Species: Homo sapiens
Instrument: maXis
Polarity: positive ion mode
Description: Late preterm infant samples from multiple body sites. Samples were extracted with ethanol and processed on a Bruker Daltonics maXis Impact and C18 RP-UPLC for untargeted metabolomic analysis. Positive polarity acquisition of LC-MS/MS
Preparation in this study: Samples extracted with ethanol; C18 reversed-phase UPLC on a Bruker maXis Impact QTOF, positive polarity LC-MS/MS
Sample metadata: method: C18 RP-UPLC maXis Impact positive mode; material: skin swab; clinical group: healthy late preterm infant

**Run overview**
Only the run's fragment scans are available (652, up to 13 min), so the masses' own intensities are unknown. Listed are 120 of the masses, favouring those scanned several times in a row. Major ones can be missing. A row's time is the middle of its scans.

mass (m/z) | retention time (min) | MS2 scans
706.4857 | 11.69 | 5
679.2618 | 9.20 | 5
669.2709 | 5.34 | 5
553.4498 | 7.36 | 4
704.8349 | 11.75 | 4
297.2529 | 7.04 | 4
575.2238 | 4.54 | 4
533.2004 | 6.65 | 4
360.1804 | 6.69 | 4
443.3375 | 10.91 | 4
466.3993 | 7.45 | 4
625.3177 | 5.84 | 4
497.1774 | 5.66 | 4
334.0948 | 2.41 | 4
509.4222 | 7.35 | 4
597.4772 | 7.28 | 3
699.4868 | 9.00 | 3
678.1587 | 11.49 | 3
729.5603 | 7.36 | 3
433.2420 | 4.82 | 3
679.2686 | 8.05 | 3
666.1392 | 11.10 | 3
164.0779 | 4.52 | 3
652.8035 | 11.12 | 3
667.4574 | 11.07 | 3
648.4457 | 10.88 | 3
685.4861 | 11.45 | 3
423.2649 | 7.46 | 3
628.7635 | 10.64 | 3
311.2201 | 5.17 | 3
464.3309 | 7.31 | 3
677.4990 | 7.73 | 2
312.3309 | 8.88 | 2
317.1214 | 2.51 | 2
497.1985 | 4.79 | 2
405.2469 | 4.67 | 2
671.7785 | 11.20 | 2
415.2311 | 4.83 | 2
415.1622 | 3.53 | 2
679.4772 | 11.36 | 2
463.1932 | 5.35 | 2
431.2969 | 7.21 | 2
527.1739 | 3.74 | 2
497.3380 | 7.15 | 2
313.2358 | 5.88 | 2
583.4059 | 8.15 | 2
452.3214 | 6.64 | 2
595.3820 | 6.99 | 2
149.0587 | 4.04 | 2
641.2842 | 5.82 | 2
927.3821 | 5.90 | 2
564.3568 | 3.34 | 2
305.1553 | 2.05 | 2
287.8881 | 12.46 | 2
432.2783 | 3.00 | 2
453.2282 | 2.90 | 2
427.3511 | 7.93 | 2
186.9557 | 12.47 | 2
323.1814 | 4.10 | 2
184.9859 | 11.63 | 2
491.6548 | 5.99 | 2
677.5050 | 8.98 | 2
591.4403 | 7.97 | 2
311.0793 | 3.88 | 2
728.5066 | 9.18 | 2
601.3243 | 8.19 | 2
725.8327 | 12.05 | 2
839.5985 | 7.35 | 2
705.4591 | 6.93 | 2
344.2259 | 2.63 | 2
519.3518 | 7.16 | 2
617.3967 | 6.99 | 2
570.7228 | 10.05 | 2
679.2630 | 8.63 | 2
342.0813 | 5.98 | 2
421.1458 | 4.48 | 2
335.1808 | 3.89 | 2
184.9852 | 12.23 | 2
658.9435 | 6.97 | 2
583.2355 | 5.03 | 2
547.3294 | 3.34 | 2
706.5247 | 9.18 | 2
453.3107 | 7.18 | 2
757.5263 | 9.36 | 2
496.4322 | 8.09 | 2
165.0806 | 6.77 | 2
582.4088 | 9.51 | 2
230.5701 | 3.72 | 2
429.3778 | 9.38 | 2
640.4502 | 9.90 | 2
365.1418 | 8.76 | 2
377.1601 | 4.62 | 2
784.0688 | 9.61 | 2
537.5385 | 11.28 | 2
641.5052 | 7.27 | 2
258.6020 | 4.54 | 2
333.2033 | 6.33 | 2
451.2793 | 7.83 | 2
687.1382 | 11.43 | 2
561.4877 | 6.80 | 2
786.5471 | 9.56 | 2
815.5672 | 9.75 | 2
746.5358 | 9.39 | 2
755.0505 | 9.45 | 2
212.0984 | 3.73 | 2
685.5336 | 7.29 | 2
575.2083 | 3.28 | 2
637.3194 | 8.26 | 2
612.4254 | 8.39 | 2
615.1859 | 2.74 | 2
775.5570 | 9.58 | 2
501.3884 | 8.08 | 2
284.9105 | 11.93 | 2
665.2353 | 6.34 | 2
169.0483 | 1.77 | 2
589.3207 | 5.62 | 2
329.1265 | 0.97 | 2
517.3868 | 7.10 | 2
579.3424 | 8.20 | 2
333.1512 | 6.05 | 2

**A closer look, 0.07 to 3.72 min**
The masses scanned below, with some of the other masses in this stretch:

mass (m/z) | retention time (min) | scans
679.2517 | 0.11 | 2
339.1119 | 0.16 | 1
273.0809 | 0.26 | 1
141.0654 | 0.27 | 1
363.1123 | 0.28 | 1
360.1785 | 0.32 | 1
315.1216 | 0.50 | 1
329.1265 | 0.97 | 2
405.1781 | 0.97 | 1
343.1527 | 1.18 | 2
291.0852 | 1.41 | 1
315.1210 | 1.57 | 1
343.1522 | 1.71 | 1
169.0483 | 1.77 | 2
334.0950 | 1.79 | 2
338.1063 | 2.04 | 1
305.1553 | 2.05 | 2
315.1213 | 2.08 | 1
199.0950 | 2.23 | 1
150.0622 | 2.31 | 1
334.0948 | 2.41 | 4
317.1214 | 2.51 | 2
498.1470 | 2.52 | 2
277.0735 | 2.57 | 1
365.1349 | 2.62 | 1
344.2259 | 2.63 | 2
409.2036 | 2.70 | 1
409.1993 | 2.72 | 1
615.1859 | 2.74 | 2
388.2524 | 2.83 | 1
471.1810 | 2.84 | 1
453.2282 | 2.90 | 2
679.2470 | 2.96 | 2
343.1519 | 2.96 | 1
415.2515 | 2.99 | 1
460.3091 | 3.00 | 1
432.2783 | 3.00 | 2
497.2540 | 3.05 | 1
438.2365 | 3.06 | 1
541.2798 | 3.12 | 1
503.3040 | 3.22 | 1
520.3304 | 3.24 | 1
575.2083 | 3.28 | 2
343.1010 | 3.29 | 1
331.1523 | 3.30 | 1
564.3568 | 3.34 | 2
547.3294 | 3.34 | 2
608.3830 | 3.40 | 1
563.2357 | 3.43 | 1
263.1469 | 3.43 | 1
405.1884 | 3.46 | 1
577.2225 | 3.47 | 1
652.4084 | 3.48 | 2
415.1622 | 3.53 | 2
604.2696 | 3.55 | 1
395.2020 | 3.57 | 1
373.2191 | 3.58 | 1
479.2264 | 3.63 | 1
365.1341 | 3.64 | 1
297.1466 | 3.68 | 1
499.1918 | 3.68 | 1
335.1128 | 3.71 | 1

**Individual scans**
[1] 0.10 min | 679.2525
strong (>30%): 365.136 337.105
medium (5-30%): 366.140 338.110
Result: Tentative formulas, best first: C40H39O10+ 0.14.

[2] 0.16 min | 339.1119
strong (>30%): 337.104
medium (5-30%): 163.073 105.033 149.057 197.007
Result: Tentatively Diethylene glycol dibenzoate, O=C(OCCOCCOC(=O)c1ccccc1)c1ccccc1 (C18H18O5, [M+Na]+). What was isolated is the M+2 isotope of that ion.

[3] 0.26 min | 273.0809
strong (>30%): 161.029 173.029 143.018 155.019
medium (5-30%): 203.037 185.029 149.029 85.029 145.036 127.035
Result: Tentative formulas, best first: C7H14N4NaO6+ 0.08.

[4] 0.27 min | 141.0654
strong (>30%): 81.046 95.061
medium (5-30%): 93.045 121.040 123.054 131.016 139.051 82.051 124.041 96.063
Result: Losses from the precursor: H2O to 123.054, CH2O2 to 95.061. Tentatively imidazole propionate, O=C(O)CCc1c[nH]cn1 (C6H8N2O2, [M+H]+). Likely class: Azoles.
Candidates for C6H8N2O2 [M+H]+, with the chance of each:
- 0.67 imidazole propionate, O=C(O)CCc1c[nH]cn1
- 0.33 other

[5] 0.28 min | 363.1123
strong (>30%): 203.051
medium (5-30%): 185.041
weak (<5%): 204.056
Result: Tentative formulas, best first: C16H19N4O4S+ 0.32.

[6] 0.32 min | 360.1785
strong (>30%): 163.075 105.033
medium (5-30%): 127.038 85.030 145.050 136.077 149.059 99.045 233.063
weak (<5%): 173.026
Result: Tentatively Di(propylene glycol) dibenzoate, CC(COCC(C)OC(=O)c1ccccc1)OC(=O)c1ccccc1 or a related isomer (C20H22O5, [M+NH4]+).
Candidates for C20H22O5 [M+NH4]+, with the chance of each:
- 0.31 Di(propylene glycol) dibenzoate, CC(COCC(C)OC(=O)c1ccccc1)OC(=O)c1ccccc1
- 0.17 2-(2-benzoyloxypropoxy)propyl benzoate, CC(COC(=O)c1ccccc1)OCC(C)OC(=O)c1ccccc1
- 0.09 2-(1-benzoyloxypropan-2-yloxy)propyl benzoate, CC(COC(=O)c1ccccc1)OC(C)COC(=O)c1ccccc1
- 0.05 3-(3-benzoyloxypropoxy)propyl benzoate, O=C(OCCCOCCCOC(=O)c1ccccc1)c1ccccc1
- 0.38 other

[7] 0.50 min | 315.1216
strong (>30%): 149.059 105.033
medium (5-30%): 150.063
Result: Likely Diethylene glycol dibenzoate, O=C(OCCOCCOC(=O)c1ccccc1)c1ccccc1 (C18H18O5, [M+H]+). A better scan would help confirm this.
Candidates for C18H18O5 [M+H]+, with the chance of each:
- 0.80 Diethylene glycol dibenzoate, O=C(OCCOCCOC(=O)c1ccccc1)c1ccccc1
- 0.20 other

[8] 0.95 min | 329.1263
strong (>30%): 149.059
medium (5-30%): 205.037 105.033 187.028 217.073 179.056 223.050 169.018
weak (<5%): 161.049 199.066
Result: Tentative formulas, best first: C13H21N4O4S+ 0.11.

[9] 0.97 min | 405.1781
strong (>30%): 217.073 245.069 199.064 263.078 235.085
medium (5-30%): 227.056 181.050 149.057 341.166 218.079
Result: Tentative formulas, best first: C19H25N4O6+ 0.15.

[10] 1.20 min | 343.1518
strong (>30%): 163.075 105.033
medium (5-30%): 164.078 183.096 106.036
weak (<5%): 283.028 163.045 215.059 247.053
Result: Tentatively Di(propylene glycol) dibenzoate, CC(COCC(C)OC(=O)c1ccccc1)OC(=O)c1ccccc1 or a related isomer (C20H22O5, [M+H]+). A better scan would help confirm this.
Candidates for C20H22O5 [M+H]+, with the chance of each:
- 0.44 Di(propylene glycol) dibenzoate, CC(COCC(C)OC(=O)c1ccccc1)OC(=O)c1ccccc1
- 0.20 3-(3-benzoyloxypropoxy)propyl benzoate, O=C(OCCCOCCCOC(=O)c1ccccc1)c1ccccc1
- 0.12 2-(2-benzoyloxypropoxy)propyl benzoate, CC(COC(=O)c1ccccc1)OCC(C)OC(=O)c1ccccc1
- 0.09 3-(2-benzoyloxypropoxy)propyl benzoate, CC(COCCCOC(=O)c1ccccc1)OC(=O)c1ccccc1
- 0.15 other

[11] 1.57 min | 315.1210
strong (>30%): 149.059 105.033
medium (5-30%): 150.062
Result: Likely Diethylene glycol dibenzoate, O=C(OCCOCCOC(=O)c1ccccc1)c1ccccc1 (C18H18O5, [M+H]+). A better scan would help confirm this.
Candidates for C18H18O5 [M+H]+, with the chance of each:
- 0.82 Diethylene glycol dibenzoate, O=C(OCCOCCOC(=O)c1ccccc1)c1ccccc1
- 0.18 other

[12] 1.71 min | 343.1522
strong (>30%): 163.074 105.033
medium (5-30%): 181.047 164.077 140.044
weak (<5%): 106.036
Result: Tentatively Di(propylene glycol) dibenzoate, CC(COCC(C)OC(=O)c1ccccc1)OC(=O)c1ccccc1 (C20H22O5, [M+H]+). Likely class: Benzene and substituted derivatives.
Candidates for C20H22O5 [M+H]+, with the chance of each:
- 0.60 Di(propylene glycol) dibenzoate, CC(COCC(C)OC(=O)c1ccccc1)OC(=O)c1ccccc1
- 0.11 2-(2-benzoyloxypropoxy)propyl benzoate, CC(COC(=O)c1ccccc1)OCC(C)OC(=O)c1ccccc1
- 0.10 3-(3-benzoyloxypropoxy)propyl benzoate, O=C(OCCCOCCCOC(=O)c1ccccc1)c1ccccc1
- 0.09 2-(1-benzoyloxypropan-2-yloxy)propyl benzoate, CC(COC(=O)c1ccccc1)OC(C)COC(=O)c1ccccc1
- 0.10 other

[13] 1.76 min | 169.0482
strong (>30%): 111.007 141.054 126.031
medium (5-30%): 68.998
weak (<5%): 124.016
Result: Losses from the precursor: CO to 141.054. Tentatively 2,6-Dimethoxyquinone, COC1=CC(=O)C=C(OC)C1=O (C8H8O4, [M+H]+).
Candidates for C8H8O4 [M+H]+, with the chance of each:
- 0.60 2,6-Dimethoxyquinone, COC1=CC(=O)C=C(OC)C1=O
- 0.14 2,5-Dimethoxy-1,4-benzoquinone, COC1=CC(=O)C(OC)=CC1=O
- 0.05 4,5-dimethoxycyclohexa-3,5-diene-1,2-dione, COC1=CC(=O)C(=O)C=C1OC
- 0.04 3,5-dimethoxycyclohexa-3,5-diene-1,2-dione, COC1=CC(=O)C(=O)C(OC)=C1
- 0.17 other

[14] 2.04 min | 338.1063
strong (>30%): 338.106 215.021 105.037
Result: Best ion formula, uncertain: C18H18NaO5+. What was isolated is the M+1 isotope of that ion.

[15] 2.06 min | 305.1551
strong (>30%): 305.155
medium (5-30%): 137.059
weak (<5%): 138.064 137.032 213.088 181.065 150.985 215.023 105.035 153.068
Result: Likely Hexaethylene glycol, OCCOCCOCCOCCOCCOCCO (C12H26O7, [M+Na]+). This ion alone may not settle the call.

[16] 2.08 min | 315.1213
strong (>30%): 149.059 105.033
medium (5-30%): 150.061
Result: Likely Diethylene glycol dibenzoate, O=C(OCCOCCOC(=O)c1ccccc1)c1ccccc1 (C18H18O5, [M+H]+). A better scan would help confirm this.
Candidates for C18H18O5 [M+H]+, with the chance of each:
- 0.80 Diethylene glycol dibenzoate, O=C(OCCOCCOC(=O)c1ccccc1)c1ccccc1
- 0.20 other

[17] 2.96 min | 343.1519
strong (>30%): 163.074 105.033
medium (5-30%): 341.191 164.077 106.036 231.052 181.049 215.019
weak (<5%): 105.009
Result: Tentatively Di(propylene glycol) dibenzoate, CC(COCC(C)OC(=O)c1ccccc1)OC(=O)c1ccccc1 (C20H22O5, [M+H]+).
Candidates for C20H22O5 [M+H]+, with the chance of each:
- 0.60 Di(propylene glycol) dibenzoate, CC(COCC(C)OC(=O)c1ccccc1)OC(=O)c1ccccc1
- 0.11 2-(2-benzoyloxypropoxy)propyl benzoate, CC(COC(=O)c1ccccc1)OCC(C)OC(=O)c1ccccc1
- 0.10 3-(3-benzoyloxypropoxy)propyl benzoate, O=C(OCCCOCCCOC(=O)c1ccccc1)c1ccccc1
- 0.09 2-(1-benzoyloxypropan-2-yloxy)propyl benzoate, CC(COC(=O)c1ccccc1)OC(C)COC(=O)c1ccccc1
- 0.10 other

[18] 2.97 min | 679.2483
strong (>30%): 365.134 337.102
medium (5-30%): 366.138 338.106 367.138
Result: Tentative formulas, best first: C29H43O18+ 0.27.

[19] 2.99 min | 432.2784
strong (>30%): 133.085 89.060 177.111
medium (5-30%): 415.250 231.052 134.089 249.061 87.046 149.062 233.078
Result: Losses from the precursor: NH3 to 415.250. Likely Nonaethylene glycol, OCCOCCOCCOCCOCCOCCOCCOCCOCCO (C18H38O10, [M+NH4]+). Likely class: Organooxygen compounds.
Candidates for C18H38O10 [M+NH4]+, with the chance of each:
- 0.85 Nonaethylene glycol, OCCOCCOCCOCCOCCOCCOCCOCCOCCO
- 0.15 other

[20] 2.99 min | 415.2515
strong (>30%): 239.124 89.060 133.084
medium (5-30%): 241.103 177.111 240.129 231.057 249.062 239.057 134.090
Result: Comes out with scan 19, and the two masses fit one molecule, C18H38O10, as [M+NH4]+ there and [M+H]+ here. That would make the ion C18H39O10+.

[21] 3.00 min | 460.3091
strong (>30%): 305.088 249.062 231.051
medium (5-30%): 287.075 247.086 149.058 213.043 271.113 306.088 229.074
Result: Best ion formula, uncertain: C20H46NO10+. A better scan would help confirm this. Some main peaks are unassigned, so the spectrum may be mixed.

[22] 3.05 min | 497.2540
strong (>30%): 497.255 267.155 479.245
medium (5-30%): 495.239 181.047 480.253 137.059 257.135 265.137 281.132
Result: Losses from the precursor: H2O to 479.245. Tentative formulas, best first: C24H37N2O9+ 0.08.

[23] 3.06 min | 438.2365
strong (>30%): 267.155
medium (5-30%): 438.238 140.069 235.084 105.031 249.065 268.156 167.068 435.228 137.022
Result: Best ion formula, uncertain: C20H32N5O6+. This ion alone may not settle the call.

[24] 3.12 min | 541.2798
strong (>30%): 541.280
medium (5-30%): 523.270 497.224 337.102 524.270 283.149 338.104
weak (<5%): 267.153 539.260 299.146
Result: Losses from the precursor: H2O to 523.270. Tentative formulas, best first: C26H41N2O10+ 0.09.

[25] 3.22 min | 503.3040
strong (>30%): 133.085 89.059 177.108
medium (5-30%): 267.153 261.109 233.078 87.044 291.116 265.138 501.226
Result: Likely undecaethylene glycol, OCCOCCOCCOCCOCCOCCOCCOCCOCCOCCOCCO (C22H46O12, [M+H]+). A better scan would help confirm this.
Candidates for C22H46O12 [M+H]+, with the chance of each:
- 0.77 undecaethylene glycol, OCCOCCOCCOCCOCCOCCOCCOCCOCCOCCOCCO
- 0.23 other

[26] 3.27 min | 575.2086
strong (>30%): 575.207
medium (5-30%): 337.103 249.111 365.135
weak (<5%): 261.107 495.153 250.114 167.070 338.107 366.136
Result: Peaks explained: 365.135 C20H22NaO5+, 337.103 C18H18NaO5+, 167.070 C9H11O3+. [M+Na]+ of C27H36O12; probably Lyoniside, COc1cc(C2c3c(cc(OC)c(O)c3OC)CC(CO)C2COC2OCC(O)C(O)C2O)cc(OC)c1O or a near isomer.
Candidates for C27H36O12 [M+Na]+, with the chance of each:
- 0.42 Lyoniside, COc1cc(C2c3c(cc(OC)c(O)c3OC)CC(CO)C2COC2OCC(O)C(O)C2O)cc(OC)c1O
- 0.58 other

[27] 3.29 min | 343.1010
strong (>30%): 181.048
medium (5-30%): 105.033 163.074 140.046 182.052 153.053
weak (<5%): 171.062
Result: Losses from the precursor: C6H10O5 to 181.048. Tentatively COc1cc(C(=O)OCC2OC(O)C(O)C(O)C2O)cc(OC)c1O or a related isomer (C15H20O10, [M+H-H2O]+).
Candidates for C15H20O10 [M+H-H2O]+, with the chance of each:
- 0.42 COc1cc(C(=O)OCC2OC(O)C(O)C(O)C2O)cc(OC)c1O
- 0.08 Benzoic acid + 1O, 2MeO, O-Hex, COc1cc(C(=O)OC2OC(CO)C(O)C(O)C2O)cc(OC)c1O
- 0.03 COc1cc(C(=O)OC2C(O)OC(CO)C(O)C2O)cc(OC)c1O
- 0.03 COc1cc(C(=O)OC2C(O)C(O)OC(CO)C2O)cc(OC)c1O (in silico)
- 0.44 other

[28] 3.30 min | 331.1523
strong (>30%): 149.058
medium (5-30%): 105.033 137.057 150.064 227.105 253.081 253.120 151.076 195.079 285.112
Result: Reads as calcium adduct ion (CaC14H29NO3S+).

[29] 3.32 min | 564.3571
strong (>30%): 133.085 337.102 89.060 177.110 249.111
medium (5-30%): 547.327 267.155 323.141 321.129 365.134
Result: Losses from the precursor: NH3 to 547.327. Assigned product ions: 337.102 C9H21O13+, 133.085 C6H13O3+, 89.060 C4H9O2+. Likely dodecaethylene glycol, OCCOCCOCCOCCOCCOCCOCCOCCOCCOCCOCCOCCO (C24H50O13, [M+NH4]+).
Candidates for C24H50O13 [M+NH4]+, with the chance of each:
- 0.83 dodecaethylene glycol, OCCOCCOCCOCCOCCOCCOCCOCCOCCOCCOCCOCCO
- 0.17 other

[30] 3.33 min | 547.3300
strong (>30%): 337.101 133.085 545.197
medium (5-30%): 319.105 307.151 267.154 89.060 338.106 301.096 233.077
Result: Appears at about the same time as scan 29, and together they fit one molecule, C24H50O13, as [M+NH4]+ there and [M+H]+ here. Likely dodecaethylene glycol, OCCOCCOCCOCCOCCOCCOCCOCCOCCOCCOCCOCCO (C24H50O13, [M+H]+).

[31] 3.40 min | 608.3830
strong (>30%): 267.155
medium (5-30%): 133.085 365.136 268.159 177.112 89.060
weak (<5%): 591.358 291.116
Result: Best ion formula, uncertain: C26H58NO14+. Some main peaks are unassigned, so the spectrum may be mixed.

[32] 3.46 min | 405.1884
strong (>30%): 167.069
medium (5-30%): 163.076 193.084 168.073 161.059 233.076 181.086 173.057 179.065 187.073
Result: Assigned product ions: 167.069 C9H11O3+, 163.076 C10H11O2+. C22H29O7+; most likely C22H28O7 as [M+H]+. No structure assigned.
Candidates, with the chance of each:
- 0.14 5,5'-Dimethoxysecoisolariciresinol, COc1cc(CC(CO)C(CO)Cc2cc(OC)c(O)c(OC)c2)cc(OC)c1O as [M+H-H2O]+
- 0.07 COc1cc(CCC(=O)CC(O)CCc2cc(OC)c(O)c(OC)c2)ccc1O as [M+H]+
- 0.05 COc1cc(CCC2CC(O)CC(c3cc(OC)c(O)c(OC)c3)O2)ccc1O as [M+H]+
- 0.74 other

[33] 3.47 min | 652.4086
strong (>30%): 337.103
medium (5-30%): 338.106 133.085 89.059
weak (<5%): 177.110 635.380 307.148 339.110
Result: Best ion formula, uncertain: C28H62NO15+.

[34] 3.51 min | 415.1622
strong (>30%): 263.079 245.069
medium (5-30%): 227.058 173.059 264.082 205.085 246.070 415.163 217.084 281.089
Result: Reads as metal adduct ion.

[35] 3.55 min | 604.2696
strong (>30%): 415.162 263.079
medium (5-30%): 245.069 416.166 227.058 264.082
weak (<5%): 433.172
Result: C30H39N5NaO7+; most likely C30H39N5O7 as [M+Na]+. No structure assigned. This ion alone may not settle the call.

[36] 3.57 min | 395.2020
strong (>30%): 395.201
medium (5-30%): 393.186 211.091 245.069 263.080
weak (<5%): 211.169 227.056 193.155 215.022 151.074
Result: Best ion formula, uncertain: C19H32NaO7+.

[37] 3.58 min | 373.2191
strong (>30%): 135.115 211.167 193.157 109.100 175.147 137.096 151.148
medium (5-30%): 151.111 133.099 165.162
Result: Losses from the precursor: C6H10O5 to 211.167, C6H12O6 to 193.157. C19H33O7+; most likely C19H32O7 as [M+H]+. No structure assigned.
Candidates for C19H32O7 [M+H]+, with the chance of each:
- 0.12 CC1=CC(=O)CC(C)(C)C1CCC(C)OC1OC(CO)C(O)C(O)C1O
- 0.88 other

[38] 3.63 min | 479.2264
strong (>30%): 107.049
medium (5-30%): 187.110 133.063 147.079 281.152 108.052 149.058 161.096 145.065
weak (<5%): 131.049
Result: Fragment formulas: 187.110 C13H15O+, 147.079 C10H11O+, 107.049 C7H7O+. Tentatively OCC1OC(OC(CCc2ccc(O)cc2)CC(O)CCc2ccc(O)cc2)C(O)C(O)C1O or a related isomer (C25H34O9, [M+H]+).

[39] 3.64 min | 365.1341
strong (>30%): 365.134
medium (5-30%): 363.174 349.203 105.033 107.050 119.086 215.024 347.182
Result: Best ion formula, uncertain: C20H22NaO5+. A better scan would help confirm this.

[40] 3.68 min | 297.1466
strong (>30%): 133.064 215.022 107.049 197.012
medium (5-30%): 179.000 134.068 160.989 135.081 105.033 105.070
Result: C19H21O3+; most likely C19H20O3 as [M+H]+. No structure assigned. A better scan would help confirm this.
Candidates for C19H20O3 [M+H]+, with the chance of each:
- 0.07 acerogenin C, O=C1CCCCc2ccc(O)c(c2)Oc2ccc(cc2)CC1
- 0.06 Acerogenin L, O=C1CCCCc2ccc(cc2)Oc2cc(ccc2O)CC1
- 0.87 other

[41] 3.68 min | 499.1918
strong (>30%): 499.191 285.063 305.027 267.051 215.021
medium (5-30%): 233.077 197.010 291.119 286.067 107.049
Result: Best ion formula, uncertain: C25H32NaO9+. This ion alone may not settle the call.

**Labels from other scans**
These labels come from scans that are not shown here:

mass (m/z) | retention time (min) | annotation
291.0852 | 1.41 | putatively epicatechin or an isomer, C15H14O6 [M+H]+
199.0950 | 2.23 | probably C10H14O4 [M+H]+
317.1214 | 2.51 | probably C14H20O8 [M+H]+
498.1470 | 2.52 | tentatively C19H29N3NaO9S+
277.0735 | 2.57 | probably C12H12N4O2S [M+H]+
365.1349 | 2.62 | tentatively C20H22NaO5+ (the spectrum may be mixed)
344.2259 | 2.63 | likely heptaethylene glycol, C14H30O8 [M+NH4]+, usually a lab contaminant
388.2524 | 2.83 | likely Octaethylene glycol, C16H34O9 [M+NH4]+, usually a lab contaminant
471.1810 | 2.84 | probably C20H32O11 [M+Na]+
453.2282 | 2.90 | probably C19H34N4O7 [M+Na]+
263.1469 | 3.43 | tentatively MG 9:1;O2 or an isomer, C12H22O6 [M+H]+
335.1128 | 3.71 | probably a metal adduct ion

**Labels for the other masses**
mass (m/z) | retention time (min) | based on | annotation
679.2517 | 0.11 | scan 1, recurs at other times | no label (perhaps background, or a peak's tail)
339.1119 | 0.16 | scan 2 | perhaps an isotope peak of C18H18NaO5+
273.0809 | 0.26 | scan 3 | no label
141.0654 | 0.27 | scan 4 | tentatively imidazole propionate, C6H8N2O2 [M+H]+
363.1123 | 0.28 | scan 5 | no label
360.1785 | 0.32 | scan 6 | tentatively Di(propylene glycol) dibenzoate or an isomer, C20H22O5 [M+NH4]+, usually a lab contaminant
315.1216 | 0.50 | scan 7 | likely Diethylene glycol dibenzoate, C18H18O5 [M+H]+, usually a lab contaminant
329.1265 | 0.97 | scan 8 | no label
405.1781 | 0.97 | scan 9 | no label
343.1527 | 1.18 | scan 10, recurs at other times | tentatively Di(propylene glycol) dibenzoate or an isomer, C20H22O5 [M+H]+, usually a lab contaminant (perhaps background, or a peak's tail)
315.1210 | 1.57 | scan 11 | likely Diethylene glycol dibenzoate, C18H18O5 [M+H]+, usually a lab contaminant
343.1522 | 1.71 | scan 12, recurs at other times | tentatively Di(propylene glycol) dibenzoate, C20H22O5 [M+H]+, usually a lab contaminant (perhaps background, or a peak's tail)
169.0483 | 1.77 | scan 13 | tentatively 2,6-Dimethoxyquinone, C8H8O4 [M+H]+
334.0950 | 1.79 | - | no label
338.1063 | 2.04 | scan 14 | perhaps an isotope peak of C18H18NaO5+
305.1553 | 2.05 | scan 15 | likely Hexaethylene glycol, C12H26O7 [M+Na]+, usually a lab contaminant
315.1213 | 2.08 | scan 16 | likely Diethylene glycol dibenzoate, C18H18O5 [M+H]+, usually a lab contaminant
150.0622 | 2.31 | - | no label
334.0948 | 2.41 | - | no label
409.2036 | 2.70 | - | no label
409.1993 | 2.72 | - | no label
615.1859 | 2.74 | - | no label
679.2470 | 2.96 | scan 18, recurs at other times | no label (perhaps background, or a peak's tail)
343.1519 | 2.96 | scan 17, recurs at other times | tentatively Di(propylene glycol) dibenzoate, C20H22O5 [M+H]+, usually a lab contaminant (perhaps background, or a peak's tail)
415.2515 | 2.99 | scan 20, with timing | probably [M+H]+ of the molecule that gives 432.2783 (likely Nonaethylene glycol), usually a lab contaminant
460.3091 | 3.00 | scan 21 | tentatively C20H46NO10+ (the spectrum may be mixed)
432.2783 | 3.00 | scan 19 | likely Nonaethylene glycol, C18H38O10 [M+NH4]+, usually a lab contaminant
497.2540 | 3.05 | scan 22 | no label
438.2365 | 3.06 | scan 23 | tentatively C20H32N5O6+
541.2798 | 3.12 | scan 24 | no label
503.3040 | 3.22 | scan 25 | likely undecaethylene glycol, C22H46O12 [M+H]+, usually a lab contaminant
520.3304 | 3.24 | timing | probably [M+NH4]+ of the molecule that gives 503.3040 (likely undecaethylene glycol), usually a lab contaminant
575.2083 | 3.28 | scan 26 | likely Lyoniside or an isomer, C27H36O12 [M+Na]+
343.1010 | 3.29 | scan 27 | tentatively COc1cc(C(=O)OCC2OC(O)C(O)C(O)C2O)cc(OC)c1O or an isomer, C15H20O10 [M+H-H2O]+
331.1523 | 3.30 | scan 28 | probably a calcium adduct ion
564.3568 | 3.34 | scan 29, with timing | probably [M+NH4]+ of the molecule that gives 547.3294 (likely dodecaethylene glycol), usually a lab contaminant
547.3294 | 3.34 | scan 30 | likely dodecaethylene glycol, C24H50O13 [M+H]+, usually a lab contaminant
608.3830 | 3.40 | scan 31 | tentatively C26H58NO14+ (the spectrum may be mixed)
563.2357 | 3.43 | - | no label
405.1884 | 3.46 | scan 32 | probably C22H28O7 [M+H]+
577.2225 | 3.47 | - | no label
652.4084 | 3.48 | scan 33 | tentatively C28H62NO15+
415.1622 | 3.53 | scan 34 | probably a metal adduct ion
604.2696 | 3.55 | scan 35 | probably C30H39N5O7 [M+Na]+
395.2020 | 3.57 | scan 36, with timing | probably [M+Na]+ of the molecule that gives 373.2191 (C19H32O7)
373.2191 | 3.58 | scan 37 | probably C19H32O7 [M+H]+
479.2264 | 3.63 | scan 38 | tentatively OCC1OC(OC(CCc2ccc(O)cc2)CC(O)CCc2ccc(O)cc2)C(O)C(O)C1O or an isomer, C25H34O9 [M+H]+
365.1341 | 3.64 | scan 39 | tentatively C20H22NaO5+
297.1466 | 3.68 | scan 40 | probably C19H20O3 [M+H]+
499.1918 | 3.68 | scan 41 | tentatively C25H32NaO9+

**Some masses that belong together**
- At 3.00 min, 2 masses probably come from one molecule, likely Nonaethylene glycol (C18H38O10), usually a lab contaminant: 432.2783 [M+NH4]+ and 415.2515 [M+H]+.
- At 3.22 min, 2 masses probably come from one molecule, likely undecaethylene glycol (C22H46O12), usually a lab contaminant: 503.3040 [M+H]+ and 520.3304 [M+NH4]+.
- At 3.34 min, 2 masses probably come from one molecule, likely dodecaethylene glycol (C24H50O13), usually a lab contaminant: 547.3294 [M+H]+ and 564.3568 [M+NH4]+.
- At 3.58 min, 2 masses probably come from one molecule, C19H32O7: 373.2191 [M+H]+ and 395.2020 [M+Na]+.